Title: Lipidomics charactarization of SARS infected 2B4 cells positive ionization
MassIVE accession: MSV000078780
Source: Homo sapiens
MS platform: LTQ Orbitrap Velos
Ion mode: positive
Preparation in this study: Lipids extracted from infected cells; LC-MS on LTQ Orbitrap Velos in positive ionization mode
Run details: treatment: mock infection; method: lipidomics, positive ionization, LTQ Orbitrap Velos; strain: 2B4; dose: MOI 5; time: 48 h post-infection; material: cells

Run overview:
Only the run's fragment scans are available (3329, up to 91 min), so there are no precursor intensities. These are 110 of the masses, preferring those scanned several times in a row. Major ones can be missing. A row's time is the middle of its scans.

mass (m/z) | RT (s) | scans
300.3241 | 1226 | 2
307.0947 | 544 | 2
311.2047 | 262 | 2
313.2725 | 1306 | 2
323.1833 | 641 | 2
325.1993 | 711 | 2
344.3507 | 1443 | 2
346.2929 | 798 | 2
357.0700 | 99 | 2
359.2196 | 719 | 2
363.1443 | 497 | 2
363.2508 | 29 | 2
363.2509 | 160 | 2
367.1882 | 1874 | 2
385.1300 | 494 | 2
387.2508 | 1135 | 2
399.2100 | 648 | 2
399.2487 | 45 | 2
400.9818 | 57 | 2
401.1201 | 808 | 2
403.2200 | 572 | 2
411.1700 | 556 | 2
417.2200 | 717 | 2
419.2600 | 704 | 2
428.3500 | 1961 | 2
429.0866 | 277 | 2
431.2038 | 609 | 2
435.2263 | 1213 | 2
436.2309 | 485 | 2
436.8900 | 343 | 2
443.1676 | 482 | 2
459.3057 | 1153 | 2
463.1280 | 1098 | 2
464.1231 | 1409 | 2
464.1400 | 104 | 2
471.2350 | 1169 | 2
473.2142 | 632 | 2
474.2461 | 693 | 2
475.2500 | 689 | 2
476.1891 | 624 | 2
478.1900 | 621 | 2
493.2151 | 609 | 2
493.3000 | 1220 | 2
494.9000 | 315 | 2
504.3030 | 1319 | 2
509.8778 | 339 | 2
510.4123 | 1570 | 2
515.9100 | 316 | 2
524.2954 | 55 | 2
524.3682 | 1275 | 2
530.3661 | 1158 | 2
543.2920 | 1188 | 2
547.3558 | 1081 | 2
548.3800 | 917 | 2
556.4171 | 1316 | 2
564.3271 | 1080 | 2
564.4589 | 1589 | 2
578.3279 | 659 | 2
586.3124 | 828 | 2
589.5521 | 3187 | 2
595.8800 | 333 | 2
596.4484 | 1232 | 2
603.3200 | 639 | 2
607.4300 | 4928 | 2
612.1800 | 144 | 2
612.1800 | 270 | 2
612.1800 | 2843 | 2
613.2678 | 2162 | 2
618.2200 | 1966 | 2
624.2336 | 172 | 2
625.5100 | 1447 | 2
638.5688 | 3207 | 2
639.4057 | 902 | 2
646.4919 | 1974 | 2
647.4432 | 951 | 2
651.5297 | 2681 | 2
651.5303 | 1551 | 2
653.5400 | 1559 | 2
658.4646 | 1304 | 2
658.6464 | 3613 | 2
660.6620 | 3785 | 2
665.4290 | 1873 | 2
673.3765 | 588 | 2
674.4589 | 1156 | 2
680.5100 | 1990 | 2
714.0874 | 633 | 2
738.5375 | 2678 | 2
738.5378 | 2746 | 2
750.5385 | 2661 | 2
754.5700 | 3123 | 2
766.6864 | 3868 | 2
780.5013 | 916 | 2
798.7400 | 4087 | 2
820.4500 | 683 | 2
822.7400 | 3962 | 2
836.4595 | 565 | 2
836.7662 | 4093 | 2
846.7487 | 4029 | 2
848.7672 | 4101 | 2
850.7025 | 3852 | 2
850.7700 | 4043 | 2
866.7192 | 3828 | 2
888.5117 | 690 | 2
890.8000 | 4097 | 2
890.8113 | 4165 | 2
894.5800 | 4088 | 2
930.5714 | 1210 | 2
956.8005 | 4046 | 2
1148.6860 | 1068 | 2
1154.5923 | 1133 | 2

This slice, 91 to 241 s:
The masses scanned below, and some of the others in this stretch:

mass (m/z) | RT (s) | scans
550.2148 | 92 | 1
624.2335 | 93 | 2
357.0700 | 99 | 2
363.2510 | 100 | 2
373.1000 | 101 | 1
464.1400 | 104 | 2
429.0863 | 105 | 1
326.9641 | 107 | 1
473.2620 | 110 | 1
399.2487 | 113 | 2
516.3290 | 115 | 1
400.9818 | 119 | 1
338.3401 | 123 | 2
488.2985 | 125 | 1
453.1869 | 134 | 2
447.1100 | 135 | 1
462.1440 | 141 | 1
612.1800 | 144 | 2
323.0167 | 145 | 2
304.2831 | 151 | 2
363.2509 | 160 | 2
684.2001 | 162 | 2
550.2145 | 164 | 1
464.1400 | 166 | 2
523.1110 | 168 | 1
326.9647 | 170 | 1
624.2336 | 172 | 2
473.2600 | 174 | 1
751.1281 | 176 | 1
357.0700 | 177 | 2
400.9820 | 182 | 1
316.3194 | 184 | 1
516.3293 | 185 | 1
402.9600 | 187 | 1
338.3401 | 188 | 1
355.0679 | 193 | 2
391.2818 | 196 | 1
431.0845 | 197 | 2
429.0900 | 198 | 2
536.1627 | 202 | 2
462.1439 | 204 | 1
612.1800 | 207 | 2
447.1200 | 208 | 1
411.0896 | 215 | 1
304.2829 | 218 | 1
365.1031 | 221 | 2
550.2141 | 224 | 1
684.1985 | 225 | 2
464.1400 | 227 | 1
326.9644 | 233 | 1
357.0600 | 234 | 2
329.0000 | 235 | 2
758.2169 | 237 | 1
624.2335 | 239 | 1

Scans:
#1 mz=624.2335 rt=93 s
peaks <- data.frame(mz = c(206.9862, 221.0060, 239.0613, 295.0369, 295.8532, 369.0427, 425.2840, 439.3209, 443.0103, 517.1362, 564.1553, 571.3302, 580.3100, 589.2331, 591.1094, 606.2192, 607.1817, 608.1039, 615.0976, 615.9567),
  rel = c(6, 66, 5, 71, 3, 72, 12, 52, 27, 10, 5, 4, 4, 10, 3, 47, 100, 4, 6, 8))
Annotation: Likely siloxane background ion. This scan alone may not settle the call.

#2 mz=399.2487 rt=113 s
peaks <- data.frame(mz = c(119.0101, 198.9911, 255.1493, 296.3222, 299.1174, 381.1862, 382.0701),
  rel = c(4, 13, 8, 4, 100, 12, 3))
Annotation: The ion is C18H40O7P+. This scan alone may not settle the call. Some main peaks are unassigned, so the spectrum may be mixed.

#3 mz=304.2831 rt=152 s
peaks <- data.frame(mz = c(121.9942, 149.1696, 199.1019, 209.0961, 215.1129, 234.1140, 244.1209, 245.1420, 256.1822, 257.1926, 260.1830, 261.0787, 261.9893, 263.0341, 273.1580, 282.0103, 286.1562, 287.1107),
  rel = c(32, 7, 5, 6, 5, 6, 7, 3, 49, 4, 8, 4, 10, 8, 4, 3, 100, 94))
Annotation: The ion is C17H38NO3+. This scan alone may not settle the call. Some main peaks are unassigned, so the spectrum may be mixed.

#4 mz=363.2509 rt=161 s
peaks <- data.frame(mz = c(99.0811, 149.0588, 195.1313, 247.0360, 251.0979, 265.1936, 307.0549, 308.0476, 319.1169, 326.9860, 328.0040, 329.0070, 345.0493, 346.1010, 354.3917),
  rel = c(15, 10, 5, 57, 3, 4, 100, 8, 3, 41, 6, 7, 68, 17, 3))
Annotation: Best ion formula, uncertain: C22H35O4+. Some main peaks are unassigned, so the spectrum may be mixed.

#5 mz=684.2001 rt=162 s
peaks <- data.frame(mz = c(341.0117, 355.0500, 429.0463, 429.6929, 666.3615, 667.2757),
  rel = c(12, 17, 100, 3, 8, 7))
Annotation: Likely siloxane background ion. This scan alone may not settle the call.

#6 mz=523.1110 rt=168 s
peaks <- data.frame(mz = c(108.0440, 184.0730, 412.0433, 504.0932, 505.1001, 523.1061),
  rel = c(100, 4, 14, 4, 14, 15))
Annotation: Level 4: C16H17F3N8O9 | [M+H]+.
Assigned peaks: 523.1061 = C16H18F3N8O9+ (precursor) | 505.1001 = C16H16F3N8O8+ (loss of H2O) | 108.0440 = C6H6NO+

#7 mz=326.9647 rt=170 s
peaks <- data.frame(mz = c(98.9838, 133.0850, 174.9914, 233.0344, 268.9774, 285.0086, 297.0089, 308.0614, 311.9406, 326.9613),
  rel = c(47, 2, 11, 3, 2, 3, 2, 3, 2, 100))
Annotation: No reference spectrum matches. No formula scored well.

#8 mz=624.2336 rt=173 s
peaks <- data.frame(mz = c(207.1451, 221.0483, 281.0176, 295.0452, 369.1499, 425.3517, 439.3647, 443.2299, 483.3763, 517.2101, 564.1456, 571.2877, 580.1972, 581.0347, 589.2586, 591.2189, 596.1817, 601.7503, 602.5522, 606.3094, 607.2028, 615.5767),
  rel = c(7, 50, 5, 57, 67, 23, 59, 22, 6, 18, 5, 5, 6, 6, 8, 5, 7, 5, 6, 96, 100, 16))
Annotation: Likely siloxane background ion. This scan alone may not settle the call.

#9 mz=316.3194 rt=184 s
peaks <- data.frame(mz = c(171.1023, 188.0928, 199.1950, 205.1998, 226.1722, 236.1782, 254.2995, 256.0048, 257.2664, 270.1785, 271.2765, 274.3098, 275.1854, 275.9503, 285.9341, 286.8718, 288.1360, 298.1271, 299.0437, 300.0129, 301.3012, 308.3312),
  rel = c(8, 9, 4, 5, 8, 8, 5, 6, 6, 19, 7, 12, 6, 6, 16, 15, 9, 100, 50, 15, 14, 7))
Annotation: Best ion formula, uncertain: C19H42NO2+. Some main peaks are unassigned, so the spectrum may be mixed.

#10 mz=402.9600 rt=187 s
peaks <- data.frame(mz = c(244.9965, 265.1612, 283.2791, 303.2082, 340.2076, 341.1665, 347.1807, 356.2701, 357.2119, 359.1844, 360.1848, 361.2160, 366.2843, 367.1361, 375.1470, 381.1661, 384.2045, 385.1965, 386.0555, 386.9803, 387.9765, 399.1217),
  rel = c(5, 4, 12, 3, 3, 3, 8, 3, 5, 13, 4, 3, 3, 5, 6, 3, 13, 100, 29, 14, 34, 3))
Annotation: Likely inorganic or metal-containing ion. This scan alone may not settle the call.

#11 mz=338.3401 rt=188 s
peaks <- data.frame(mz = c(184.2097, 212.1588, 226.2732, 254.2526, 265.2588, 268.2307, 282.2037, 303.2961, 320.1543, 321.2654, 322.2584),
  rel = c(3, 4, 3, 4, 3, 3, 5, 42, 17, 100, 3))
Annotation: The ion is C22H44NO+. This scan alone may not settle the call. Some main peaks are unassigned, so the spectrum may be mixed.

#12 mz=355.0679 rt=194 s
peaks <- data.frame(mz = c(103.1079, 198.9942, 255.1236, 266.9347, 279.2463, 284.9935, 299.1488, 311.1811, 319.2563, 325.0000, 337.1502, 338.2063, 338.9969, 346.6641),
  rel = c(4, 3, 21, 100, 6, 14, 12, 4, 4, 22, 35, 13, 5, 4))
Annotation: Likely siloxane background ion. This scan alone may not settle the call.

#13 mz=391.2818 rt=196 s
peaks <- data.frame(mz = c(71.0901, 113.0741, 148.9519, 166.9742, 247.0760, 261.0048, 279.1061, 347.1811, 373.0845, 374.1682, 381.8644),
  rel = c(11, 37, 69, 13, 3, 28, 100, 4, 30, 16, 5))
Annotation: Best ion formula, uncertain: C24H39O4+. This scan alone may not settle the call. Some main peaks are unassigned, so the spectrum may be mixed.

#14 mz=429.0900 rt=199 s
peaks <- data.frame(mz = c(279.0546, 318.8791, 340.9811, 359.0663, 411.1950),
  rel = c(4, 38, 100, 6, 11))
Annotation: Likely inorganic or metal-containing ion.

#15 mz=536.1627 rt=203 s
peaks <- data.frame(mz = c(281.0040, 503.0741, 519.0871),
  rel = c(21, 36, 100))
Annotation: Likely siloxane background ion. This scan alone may not settle the call.

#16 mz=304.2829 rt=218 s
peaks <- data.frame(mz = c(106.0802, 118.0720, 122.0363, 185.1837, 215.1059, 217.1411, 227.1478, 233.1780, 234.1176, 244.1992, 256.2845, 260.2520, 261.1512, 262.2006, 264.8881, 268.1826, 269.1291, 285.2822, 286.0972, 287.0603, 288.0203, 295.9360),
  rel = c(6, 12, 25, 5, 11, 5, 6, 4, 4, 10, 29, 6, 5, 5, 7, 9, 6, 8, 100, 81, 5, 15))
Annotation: The ion is C17H38NO3+. This scan alone may not settle the call. Some main peaks are unassigned, so the spectrum may be mixed.

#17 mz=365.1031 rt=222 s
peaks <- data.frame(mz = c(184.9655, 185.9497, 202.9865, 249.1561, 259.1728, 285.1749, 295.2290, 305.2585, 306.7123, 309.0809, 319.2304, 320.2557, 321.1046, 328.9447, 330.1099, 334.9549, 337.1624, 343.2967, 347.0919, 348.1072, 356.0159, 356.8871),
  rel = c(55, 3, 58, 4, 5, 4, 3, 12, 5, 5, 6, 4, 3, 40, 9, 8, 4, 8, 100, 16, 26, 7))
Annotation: Best ion formula, uncertain: C12H22NaO11+. Some main peaks are unassigned, so the spectrum may be mixed.

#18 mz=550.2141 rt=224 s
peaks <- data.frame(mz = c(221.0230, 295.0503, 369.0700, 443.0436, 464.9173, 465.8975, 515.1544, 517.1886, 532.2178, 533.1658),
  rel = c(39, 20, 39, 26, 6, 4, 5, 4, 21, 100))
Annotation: Likely siloxane background ion. This scan alone may not settle the call.

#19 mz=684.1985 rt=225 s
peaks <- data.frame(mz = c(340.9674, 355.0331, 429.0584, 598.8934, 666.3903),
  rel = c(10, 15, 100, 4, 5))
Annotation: Likely siloxane background ion. This scan alone may not settle the call.

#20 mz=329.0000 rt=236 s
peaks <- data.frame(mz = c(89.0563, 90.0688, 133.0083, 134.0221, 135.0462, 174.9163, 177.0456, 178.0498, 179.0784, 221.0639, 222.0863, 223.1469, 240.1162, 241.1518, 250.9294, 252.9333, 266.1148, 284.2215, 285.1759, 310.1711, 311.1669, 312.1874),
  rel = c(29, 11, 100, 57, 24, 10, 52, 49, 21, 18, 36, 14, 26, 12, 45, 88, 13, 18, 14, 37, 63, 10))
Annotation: Best ion formula, uncertain: C10H14KN2O4S2+. This scan alone may not settle the call. Some main peaks are unassigned, so the spectrum may be mixed.

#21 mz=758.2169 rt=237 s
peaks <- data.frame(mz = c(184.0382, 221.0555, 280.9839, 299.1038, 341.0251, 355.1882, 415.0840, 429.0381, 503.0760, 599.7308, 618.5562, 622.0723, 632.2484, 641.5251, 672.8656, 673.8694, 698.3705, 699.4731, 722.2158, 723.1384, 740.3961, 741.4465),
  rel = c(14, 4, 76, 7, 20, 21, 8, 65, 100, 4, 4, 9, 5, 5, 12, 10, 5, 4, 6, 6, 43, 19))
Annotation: Likely siloxane background ion. This scan alone may not settle the call.

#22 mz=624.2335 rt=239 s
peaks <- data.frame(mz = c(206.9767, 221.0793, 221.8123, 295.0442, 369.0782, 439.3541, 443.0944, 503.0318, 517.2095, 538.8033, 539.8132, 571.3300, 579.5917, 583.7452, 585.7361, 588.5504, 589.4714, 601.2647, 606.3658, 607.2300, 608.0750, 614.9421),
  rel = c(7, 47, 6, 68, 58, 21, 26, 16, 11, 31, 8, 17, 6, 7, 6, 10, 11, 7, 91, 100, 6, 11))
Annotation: Likely siloxane background ion. This scan alone may not settle the call.

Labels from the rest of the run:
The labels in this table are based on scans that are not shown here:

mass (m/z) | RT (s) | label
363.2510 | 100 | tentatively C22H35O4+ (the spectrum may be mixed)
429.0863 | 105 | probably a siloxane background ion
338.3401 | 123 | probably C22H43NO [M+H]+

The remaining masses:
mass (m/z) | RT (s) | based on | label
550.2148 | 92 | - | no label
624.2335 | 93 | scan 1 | probably a siloxane background ion
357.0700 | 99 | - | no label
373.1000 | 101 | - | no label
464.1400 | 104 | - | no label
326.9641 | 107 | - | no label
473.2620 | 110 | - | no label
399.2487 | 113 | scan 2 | probably C18H40O7P+ (the spectrum may be mixed)
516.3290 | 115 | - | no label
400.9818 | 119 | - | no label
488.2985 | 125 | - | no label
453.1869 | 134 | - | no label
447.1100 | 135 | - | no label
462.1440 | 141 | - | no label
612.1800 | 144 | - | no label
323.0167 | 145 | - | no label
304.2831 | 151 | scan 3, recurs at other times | probably C17H38NO3+ (the spectrum may be mixed) (perhaps background, or a peak's tail)
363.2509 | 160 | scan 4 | tentatively C22H35O4+ (the spectrum may be mixed)
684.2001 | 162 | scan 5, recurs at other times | probably a siloxane background ion (perhaps background, or a peak's tail)
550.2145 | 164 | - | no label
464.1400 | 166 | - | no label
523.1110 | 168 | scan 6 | probably C16H17F3N8O9 [M+H]+
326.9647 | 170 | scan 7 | no label
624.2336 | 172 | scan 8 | probably a siloxane background ion
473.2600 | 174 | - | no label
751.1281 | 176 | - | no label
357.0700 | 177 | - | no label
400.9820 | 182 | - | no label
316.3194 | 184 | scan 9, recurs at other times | tentatively C19H42NO2+ (the spectrum may be mixed) (perhaps background, or a peak's tail)
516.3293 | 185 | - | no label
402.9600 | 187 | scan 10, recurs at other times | probably an inorganic or metal-containing ion (perhaps background, or a peak's tail)
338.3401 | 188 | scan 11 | probably C22H44NO+ (the spectrum may be mixed)
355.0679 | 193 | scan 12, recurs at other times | probably a siloxane background ion (perhaps background, or a peak's tail)
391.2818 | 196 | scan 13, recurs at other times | tentatively C24H39O4+ (the spectrum may be mixed) (perhaps background, or a peak's tail)
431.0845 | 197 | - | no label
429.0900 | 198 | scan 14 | probably an inorganic or metal-containing ion
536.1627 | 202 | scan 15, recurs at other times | probably a siloxane background ion (perhaps background, or a peak's tail)
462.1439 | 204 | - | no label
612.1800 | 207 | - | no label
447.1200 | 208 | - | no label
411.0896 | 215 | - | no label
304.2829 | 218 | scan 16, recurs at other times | probably C17H38NO3+ (the spectrum may be mixed) (perhaps background, or a peak's tail)
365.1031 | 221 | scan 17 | tentatively C12H22NaO11+ (the spectrum may be mixed)
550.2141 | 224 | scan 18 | probably a siloxane background ion
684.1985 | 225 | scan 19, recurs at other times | probably a siloxane background ion (perhaps background, or a peak's tail)
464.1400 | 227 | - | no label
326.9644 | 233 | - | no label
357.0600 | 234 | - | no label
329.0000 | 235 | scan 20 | tentatively C10H14KN2O4S2+ (the spectrum may be mixed)
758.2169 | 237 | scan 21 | probably a siloxane background ion
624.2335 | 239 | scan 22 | probably a siloxane background ion